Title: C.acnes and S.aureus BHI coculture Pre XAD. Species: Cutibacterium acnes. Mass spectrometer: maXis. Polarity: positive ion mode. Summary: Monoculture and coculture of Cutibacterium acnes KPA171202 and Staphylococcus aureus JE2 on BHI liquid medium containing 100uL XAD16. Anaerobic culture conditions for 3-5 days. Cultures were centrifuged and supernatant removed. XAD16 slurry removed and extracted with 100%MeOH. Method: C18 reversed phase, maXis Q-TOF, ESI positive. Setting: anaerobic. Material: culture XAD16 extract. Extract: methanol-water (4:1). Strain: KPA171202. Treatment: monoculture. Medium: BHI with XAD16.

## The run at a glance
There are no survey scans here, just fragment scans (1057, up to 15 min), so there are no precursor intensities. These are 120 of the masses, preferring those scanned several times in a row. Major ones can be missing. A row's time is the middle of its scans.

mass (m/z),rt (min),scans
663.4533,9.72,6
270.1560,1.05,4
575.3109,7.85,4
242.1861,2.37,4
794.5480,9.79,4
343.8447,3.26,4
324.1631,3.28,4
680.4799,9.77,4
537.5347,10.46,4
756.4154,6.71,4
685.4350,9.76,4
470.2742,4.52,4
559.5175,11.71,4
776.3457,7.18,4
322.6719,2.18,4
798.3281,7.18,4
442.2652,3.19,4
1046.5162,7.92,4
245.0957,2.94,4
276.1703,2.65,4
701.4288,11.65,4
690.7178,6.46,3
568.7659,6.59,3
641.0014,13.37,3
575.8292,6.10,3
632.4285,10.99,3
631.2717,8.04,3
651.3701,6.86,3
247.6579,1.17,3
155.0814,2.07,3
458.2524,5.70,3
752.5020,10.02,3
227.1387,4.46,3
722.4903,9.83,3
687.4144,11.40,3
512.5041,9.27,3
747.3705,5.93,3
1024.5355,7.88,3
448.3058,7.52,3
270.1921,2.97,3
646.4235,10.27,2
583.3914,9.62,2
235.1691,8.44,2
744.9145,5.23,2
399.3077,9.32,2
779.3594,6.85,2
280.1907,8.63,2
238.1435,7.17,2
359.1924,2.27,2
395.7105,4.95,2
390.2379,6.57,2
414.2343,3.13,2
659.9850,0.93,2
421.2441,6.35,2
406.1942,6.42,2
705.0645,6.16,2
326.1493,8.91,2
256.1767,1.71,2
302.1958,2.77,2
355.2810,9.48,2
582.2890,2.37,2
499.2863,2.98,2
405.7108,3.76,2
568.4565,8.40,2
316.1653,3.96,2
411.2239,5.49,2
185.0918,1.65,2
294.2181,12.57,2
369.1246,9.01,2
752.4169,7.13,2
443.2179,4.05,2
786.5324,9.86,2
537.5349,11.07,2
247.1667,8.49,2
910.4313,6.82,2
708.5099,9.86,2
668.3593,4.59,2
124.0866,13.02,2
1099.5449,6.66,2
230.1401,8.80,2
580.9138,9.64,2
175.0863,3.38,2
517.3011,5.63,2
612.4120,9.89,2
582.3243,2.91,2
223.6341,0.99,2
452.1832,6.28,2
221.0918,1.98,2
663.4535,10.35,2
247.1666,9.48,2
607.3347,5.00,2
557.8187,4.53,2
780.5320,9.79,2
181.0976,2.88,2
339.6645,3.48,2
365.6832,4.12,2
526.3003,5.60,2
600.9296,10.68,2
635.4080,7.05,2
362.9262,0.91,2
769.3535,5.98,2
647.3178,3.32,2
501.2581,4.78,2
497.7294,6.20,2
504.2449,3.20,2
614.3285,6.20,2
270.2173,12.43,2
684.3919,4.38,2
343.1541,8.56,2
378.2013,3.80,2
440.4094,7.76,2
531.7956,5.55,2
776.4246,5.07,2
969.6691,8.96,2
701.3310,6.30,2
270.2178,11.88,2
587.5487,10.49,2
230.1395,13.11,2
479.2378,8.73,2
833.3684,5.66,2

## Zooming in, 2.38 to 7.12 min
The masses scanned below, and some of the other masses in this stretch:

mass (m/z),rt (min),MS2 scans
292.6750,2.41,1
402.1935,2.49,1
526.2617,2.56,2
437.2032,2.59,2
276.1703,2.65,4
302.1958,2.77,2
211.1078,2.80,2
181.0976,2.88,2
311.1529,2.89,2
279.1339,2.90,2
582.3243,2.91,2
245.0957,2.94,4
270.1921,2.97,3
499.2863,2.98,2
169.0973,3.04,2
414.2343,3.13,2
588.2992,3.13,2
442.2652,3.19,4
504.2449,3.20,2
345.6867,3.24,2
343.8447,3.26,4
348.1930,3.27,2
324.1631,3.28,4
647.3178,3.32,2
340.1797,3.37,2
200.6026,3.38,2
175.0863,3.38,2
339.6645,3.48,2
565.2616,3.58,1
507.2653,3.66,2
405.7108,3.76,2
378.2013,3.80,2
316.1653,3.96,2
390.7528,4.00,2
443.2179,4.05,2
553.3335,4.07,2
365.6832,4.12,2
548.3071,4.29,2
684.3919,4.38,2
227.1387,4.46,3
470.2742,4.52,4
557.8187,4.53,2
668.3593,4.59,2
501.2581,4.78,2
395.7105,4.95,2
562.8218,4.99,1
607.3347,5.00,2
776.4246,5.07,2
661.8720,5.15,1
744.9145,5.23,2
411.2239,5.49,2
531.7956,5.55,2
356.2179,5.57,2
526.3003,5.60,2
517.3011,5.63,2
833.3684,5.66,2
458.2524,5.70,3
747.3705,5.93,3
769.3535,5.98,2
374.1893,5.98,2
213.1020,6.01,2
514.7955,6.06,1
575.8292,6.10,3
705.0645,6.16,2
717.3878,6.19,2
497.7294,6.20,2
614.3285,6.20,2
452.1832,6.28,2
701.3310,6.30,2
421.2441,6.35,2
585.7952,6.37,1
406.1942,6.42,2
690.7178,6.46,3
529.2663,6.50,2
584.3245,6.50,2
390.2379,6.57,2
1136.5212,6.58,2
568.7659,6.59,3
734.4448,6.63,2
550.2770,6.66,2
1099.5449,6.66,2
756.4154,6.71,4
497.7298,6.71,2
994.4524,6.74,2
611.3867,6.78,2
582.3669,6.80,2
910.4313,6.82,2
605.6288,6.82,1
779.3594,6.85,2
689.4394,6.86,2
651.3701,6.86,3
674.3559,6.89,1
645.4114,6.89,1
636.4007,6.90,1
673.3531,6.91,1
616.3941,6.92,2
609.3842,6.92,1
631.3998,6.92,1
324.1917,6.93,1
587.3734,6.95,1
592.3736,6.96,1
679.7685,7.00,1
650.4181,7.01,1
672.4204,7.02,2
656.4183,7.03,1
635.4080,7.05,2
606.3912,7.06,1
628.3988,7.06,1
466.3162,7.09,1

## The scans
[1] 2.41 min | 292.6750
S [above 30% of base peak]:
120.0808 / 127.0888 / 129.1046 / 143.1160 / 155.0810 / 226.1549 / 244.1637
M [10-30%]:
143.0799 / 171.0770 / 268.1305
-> Not annotated.

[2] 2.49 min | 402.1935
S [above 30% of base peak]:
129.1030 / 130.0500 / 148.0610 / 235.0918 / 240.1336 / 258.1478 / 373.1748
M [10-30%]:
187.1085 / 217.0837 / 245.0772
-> By mass alone: 130.0500 C5H8NO3+.

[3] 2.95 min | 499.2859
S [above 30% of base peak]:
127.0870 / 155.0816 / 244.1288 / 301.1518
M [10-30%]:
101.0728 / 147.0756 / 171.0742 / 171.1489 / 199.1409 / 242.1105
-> C22H39N6O7+; most likely C22H38N6O7 as [M+H]+. No structure assigned. Estimated probability 0.83.
Peak formulas, by exact mass: 127.0870 = C6H11N2O+ | 147.0756 = C5H11N2O3+ | 155.0816 = C7H11N2O2+ | 171.0742 = C5H9N5O2+• | 171.1489 = C9H19N2O+ | 244.1288 = C10H18N3O4+
Possible structures for C22H38N6O7 [M+H]+ (probability): CC(C)C(N)C(=O)NC(C(=O)NCC(=O)N1CCCC1C(=O)NC(CCC(N)=O)C(=O)O)C(C)C (in silico) 0.17 | something else 0.83

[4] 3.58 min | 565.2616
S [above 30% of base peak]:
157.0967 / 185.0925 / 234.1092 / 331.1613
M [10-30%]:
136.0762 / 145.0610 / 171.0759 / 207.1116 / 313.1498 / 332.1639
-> C25H37N6O9+; most likely C25H36N6O9 as [M+H]+. No structure assigned. Estimated probability 0.84.
Peak formulas, by exact mass: 136.0762 = C8H10NO+ | 145.0610 = C5H9N2O3+ | 157.0967 = C7H13N2O2+ | 171.0759 = C7H11N2O3+ | 185.0925 = C8H13N2O3+ | 207.1116 = C11H15N2O2+ | 234.1092 = C8H16N3O5+ | 331.1613 = C13H23N4O6+
Possible structures for C25H36N6O9 [M+H]+ (probability): CC(N)C(=O)NC(Cc1ccc(O)cc1)C(=O)N1CCCC1C(=O)NC(CO)C(=O)NCC(=O)NC(C)C(=O)O (in silico) 0.11 | something else 0.89

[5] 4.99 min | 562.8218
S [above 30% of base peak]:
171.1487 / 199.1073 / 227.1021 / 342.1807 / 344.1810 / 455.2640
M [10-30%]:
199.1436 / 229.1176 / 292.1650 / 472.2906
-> Unassigned.

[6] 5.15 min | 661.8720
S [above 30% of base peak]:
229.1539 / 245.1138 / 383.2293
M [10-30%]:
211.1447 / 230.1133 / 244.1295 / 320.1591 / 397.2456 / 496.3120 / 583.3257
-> Not annotated.

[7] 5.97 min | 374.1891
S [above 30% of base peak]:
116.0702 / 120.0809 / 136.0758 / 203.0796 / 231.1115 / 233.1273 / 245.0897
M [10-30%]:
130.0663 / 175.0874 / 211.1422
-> By mass alone: 136.0758 C8H10NO+, 120.0809 C8H10N+, 116.0702 C5H10NO2+.

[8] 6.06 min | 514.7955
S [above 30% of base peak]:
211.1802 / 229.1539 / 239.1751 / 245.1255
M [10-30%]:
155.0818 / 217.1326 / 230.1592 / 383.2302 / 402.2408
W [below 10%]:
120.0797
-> No annotation.

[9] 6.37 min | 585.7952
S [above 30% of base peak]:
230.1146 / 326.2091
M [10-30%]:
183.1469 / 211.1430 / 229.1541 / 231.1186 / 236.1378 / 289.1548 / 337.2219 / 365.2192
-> No confident match or formula.

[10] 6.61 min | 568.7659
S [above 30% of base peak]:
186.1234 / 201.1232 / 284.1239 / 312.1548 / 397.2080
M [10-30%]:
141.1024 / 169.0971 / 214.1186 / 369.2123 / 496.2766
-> By mass alone: 169.0971 C8H13N2O2+, 141.1024 C7H13N2O+.

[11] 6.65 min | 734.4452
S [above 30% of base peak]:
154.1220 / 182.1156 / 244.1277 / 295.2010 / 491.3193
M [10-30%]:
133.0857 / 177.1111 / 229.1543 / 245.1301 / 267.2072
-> C36H60N7O9+; most likely C36H59N7O9 as [M+H]+. No structure assigned. Estimated probability 0.75.
Peak formulas, by exact mass: 154.1220 = C9H16NO+ | 229.1543 = C11H21N2O3+ | 267.2072 = C15H27N2O2+ | 295.2010 = C16H27N2O3+

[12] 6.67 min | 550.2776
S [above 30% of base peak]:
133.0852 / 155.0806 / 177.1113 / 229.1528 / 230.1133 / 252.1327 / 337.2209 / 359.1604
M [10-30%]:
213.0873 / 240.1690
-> No confident match or formula.

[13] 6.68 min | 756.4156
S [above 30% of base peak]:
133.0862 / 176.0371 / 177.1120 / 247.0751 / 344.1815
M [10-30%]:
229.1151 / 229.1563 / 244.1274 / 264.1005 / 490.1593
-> By mass alone: 133.0862 C6H13O3+.

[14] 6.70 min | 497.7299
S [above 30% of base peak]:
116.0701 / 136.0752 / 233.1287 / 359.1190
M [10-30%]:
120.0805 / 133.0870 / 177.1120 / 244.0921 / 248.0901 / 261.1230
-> By mass alone: 120.0805 C8H10N+, 116.0701 C5H10NO2+.

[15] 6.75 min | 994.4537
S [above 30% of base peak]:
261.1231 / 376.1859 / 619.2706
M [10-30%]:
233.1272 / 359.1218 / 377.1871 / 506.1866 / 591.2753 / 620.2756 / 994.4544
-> Tentative composition C47H64N9O15+. Estimated probability 0.61.
Peak formulas, by exact mass: 233.1272 = C13H17N2O2+ | 261.1231 = C14H17N2O3+ | 994.4544 = C47H64N9O15+ precursor

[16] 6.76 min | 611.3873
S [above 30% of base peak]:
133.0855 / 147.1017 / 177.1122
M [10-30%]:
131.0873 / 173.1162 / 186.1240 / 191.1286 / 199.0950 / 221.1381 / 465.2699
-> By mass alone: 147.1017 C7H15O3+.

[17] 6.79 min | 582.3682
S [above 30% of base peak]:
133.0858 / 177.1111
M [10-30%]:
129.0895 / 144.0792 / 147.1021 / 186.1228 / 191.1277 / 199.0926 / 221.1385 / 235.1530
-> By mass alone: 147.1021 C7H15O3+, 133.0858 C6H13O3+.

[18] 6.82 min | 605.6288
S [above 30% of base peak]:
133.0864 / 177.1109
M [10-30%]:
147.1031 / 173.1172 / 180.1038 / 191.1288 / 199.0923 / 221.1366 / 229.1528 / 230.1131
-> By mass alone: 173.1172 C9H17O3+, 133.0864 C6H13O3+.

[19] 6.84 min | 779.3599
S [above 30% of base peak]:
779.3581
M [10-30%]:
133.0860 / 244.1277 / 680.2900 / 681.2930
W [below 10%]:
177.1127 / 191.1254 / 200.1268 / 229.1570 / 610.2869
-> Tentative composition C37H52N6NaO11+. This ion alone may not settle the call. Estimated probability 0.62.

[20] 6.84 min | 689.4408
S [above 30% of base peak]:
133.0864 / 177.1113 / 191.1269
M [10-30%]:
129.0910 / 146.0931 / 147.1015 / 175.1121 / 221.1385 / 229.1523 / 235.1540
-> By mass alone: 147.1015 C7H15O3+, 133.0864 C6H13O3+, 129.0910 C7H13O2+.

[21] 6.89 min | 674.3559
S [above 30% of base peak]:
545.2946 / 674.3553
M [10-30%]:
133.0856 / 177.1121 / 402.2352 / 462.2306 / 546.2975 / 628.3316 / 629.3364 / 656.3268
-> C31H50N6NaO9+; most likely C31H50N6O9 as [M+Na]+. No structure assigned. What was isolated is the M+1 isotope of that ion. Estimated probability 0.71.

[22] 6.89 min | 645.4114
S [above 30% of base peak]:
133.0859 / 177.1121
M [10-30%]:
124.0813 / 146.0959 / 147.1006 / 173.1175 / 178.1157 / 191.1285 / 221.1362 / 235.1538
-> By mass alone: 173.1175 C9H17O3+, 146.0959 C10H12N+, 133.0859 C6H13O3+.

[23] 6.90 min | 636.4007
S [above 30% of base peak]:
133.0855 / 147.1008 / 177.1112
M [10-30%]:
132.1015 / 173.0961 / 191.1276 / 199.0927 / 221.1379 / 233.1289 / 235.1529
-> No confident match or formula.

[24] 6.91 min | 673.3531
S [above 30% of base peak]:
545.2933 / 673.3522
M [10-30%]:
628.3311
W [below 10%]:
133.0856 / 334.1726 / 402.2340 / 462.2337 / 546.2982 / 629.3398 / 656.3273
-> C31H50N6NaO9+; most likely C31H50N6O9 as [M+Na]+. No structure assigned. Estimated probability 0.76.
Peak formulas, by exact mass: 628.3311 = C30H47N5NaO8+ loss of CH3NO | 629.3398 = C30H48N5NaO8+• | 656.3273 = C31H47N5NaO9+ loss of NH3 | 673.3522 = C31H50N6NaO9+ precursor

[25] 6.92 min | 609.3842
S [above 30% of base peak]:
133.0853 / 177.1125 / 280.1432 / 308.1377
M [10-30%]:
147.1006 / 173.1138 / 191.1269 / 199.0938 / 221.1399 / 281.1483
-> Unknown.

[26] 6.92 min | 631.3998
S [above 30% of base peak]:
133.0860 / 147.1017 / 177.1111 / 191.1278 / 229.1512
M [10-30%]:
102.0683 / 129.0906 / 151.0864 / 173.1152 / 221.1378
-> By mass alone: 151.0864 C8H11N2O+, 147.1017 C7H15O3+, 133.0860 C6H13O3+.

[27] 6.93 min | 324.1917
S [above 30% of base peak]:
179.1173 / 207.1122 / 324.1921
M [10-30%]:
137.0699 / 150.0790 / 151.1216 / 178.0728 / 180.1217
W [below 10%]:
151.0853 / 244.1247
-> C16H26N3O4+; most likely C16H25N3O4 as [M+H]+. No structure assigned. A better scan would help confirm this. Estimated probability 0.83.
Peak formulas, by exact mass: 137.0699 = C7H9N2O+ | 150.0790 = C8H10N2O+• | 178.0728 = C9H10N2O2+• | 179.1173 = C10H15N2O+ | 207.1122 = C11H15N2O2+ | 324.1921 = C16H26N3O4+ precursor

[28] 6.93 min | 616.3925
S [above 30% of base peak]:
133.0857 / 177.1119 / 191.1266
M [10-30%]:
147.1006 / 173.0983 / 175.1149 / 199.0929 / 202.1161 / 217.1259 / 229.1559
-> Unassigned.

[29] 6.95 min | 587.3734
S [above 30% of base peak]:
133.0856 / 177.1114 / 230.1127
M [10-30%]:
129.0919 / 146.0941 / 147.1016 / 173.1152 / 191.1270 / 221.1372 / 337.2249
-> By mass alone: 147.1016 C7H15O3+.

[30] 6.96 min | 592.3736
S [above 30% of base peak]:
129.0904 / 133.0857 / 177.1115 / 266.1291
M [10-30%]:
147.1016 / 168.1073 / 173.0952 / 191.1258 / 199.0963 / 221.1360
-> By mass alone: 147.1016 C7H15O3+, 133.0857 C6H13O3+.

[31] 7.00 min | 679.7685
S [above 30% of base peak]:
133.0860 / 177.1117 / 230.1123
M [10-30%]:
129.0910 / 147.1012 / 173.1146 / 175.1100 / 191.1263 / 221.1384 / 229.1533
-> By mass alone: 133.0860 C6H13O3+, 129.0910 C7H13O2+.

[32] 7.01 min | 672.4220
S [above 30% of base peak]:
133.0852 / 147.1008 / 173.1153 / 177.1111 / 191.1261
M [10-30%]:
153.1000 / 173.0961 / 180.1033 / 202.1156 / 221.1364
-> Not annotated.

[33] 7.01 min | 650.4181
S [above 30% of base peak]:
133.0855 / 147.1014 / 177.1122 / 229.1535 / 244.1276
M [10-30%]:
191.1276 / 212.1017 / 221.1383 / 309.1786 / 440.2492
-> By mass alone: 147.1014 C7H15O3+.

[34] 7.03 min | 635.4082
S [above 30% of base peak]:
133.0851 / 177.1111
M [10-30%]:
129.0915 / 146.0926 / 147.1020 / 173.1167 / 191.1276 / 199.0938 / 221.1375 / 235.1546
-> By mass alone: 147.1020 C7H15O3+, 129.0915 C7H13O2+.

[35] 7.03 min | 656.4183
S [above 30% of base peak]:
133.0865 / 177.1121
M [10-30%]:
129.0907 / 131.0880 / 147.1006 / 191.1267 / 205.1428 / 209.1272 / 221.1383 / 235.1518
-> Tentative composition C31H62NO13+. Estimated probability 0.76.
Peak formulas, by exact mass: 129.0907 = C7H13O2+ | 133.0865 = C6H13O3+ | 147.1006 = C7H15O3+ | 177.1121 = C8H17O4+ | 191.1267 = C9H19O4+ | 205.1428 = C10H21O4+ | 221.1383 = C10H21O5+

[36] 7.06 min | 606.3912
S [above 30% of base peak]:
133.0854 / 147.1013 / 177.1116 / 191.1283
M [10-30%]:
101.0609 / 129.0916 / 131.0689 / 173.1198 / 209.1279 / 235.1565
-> By mass alone: 129.0916 C7H13O2+.

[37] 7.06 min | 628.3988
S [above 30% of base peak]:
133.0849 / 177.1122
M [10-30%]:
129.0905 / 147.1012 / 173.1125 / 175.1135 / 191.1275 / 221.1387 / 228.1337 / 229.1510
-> Not annotated.

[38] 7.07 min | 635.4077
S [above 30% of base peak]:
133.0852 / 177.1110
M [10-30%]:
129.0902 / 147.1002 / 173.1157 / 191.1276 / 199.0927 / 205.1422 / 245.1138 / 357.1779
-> Unassigned.

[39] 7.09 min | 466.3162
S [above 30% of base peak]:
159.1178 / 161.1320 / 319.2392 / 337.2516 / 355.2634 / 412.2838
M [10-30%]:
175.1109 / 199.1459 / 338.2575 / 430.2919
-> C26H44NO6+; most likely C26H43NO6 as [M+H]+. No structure assigned. A better scan would help confirm this. Estimated probability 0.86.
Peak formulas, by exact mass: 161.1320 = C12H17+ | 175.1109 = C12H15O+ | 337.2516 = C24H33O+ | 355.2634 = C24H35O2+ | 412.2838 = C26H38NO3+ loss of 3 H2O
Possible structures for C26H43NO6 [M+H]+ (probability): glycohyocholic acid, CC(CCC(=O)NCC(=O)O)C1CCC2C3C(O)C(O)C4CC(O)CCC4(C)C3CCC12C 0.26 | glycocholic acid, CC(CCC(=O)NCC(=O)O)C1CCC2C3C(O)CC4CC(O)CCC4(C)C3CC(O)C12C 0.03 | something else 0.71

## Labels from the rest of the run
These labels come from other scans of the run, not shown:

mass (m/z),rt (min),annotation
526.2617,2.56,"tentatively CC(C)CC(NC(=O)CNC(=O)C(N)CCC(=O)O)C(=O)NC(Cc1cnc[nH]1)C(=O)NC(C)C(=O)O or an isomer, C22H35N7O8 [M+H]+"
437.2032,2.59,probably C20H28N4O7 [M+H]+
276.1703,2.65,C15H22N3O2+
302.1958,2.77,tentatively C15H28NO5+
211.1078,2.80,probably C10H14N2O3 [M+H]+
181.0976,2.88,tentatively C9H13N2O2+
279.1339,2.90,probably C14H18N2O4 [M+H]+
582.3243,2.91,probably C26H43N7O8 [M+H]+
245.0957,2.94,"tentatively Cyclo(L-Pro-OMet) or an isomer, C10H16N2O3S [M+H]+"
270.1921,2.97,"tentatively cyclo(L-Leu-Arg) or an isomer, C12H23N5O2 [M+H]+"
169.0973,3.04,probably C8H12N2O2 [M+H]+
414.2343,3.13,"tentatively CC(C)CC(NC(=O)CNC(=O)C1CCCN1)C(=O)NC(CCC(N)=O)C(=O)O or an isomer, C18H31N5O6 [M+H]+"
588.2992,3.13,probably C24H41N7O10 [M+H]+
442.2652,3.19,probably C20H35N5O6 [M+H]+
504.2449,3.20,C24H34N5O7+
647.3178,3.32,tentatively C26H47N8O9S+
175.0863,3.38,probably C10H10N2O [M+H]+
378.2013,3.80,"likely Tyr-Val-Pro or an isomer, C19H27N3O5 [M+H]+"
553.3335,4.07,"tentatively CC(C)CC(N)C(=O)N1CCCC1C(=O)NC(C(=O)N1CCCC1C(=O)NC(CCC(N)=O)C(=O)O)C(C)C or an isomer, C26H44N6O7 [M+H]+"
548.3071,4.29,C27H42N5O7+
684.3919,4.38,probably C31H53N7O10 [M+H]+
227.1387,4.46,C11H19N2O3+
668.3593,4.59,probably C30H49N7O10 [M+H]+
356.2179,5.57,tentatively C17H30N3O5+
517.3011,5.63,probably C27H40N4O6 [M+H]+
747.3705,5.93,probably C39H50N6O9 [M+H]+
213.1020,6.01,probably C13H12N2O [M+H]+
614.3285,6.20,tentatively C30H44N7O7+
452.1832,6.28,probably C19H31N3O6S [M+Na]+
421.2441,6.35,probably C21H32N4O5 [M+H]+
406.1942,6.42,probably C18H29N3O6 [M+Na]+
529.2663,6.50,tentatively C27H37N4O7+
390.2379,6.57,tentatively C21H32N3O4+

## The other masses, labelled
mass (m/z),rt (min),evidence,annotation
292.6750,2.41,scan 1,unknown
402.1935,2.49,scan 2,unknown
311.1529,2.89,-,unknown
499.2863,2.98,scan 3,probably C22H38N6O7 [M+H]+
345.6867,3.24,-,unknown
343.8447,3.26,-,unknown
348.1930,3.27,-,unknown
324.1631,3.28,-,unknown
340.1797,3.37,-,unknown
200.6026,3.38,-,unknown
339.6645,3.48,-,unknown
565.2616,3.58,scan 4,probably C25H36N6O9 [M+H]+
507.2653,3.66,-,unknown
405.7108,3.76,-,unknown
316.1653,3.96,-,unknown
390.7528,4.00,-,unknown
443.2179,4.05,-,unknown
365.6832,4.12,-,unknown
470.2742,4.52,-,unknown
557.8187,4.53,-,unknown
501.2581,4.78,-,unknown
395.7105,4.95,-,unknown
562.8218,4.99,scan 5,unknown
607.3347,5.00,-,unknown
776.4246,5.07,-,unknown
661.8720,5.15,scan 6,unknown
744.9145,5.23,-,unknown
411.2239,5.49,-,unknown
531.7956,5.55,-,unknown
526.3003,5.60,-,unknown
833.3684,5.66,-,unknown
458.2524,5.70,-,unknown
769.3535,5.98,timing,probably [M+Na]+ of the molecule that gives 747.3705 (C39H50N6O9)
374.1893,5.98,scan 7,unknown
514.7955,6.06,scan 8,unknown
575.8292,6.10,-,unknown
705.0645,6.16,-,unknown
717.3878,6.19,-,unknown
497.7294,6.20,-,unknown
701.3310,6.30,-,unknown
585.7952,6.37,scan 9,unknown
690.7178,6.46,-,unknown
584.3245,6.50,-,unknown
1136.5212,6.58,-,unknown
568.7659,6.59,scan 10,unknown
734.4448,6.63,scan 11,probably C36H59N7O9 [M+H]+
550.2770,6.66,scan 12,unknown
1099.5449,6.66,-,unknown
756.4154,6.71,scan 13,unknown
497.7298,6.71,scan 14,unknown
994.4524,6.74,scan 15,tentatively C47H64N9O15+
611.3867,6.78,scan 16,unknown
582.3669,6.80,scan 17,unknown
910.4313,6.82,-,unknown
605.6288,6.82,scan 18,unknown
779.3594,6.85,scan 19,tentatively C37H52N6NaO11+
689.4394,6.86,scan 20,unknown
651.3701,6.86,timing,probably [M+H]+ of the molecule that gives 673.3531 (C31H50N6O9)
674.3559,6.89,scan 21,perhaps an isotope peak of C31H50N6NaO9+
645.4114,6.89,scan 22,unknown
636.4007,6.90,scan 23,unknown
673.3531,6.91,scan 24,probably C31H50N6O9 [M+Na]+
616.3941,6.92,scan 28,unknown
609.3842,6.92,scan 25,unknown
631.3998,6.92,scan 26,unknown
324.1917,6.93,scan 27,probably C16H25N3O4 [M+H]+
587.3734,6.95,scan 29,unknown
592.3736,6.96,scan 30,unknown
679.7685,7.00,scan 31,unknown
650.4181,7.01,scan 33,unknown
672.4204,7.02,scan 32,unknown
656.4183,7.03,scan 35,tentatively C31H62NO13+
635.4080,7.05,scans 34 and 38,unknown
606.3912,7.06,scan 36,unknown
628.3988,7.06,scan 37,unknown
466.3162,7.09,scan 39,probably C26H43NO6 [M+H]+

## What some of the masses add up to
- At 5.93 min, 2 masses probably come from one molecule, C39H50N6O9: 747.3705 [M+H]+ and 769.3535 [M+Na]+.
- At 6.91 min, 2 masses probably come from one molecule, C31H50N6O9: 673.3531 [M+Na]+ and 651.3701 [M+H]+.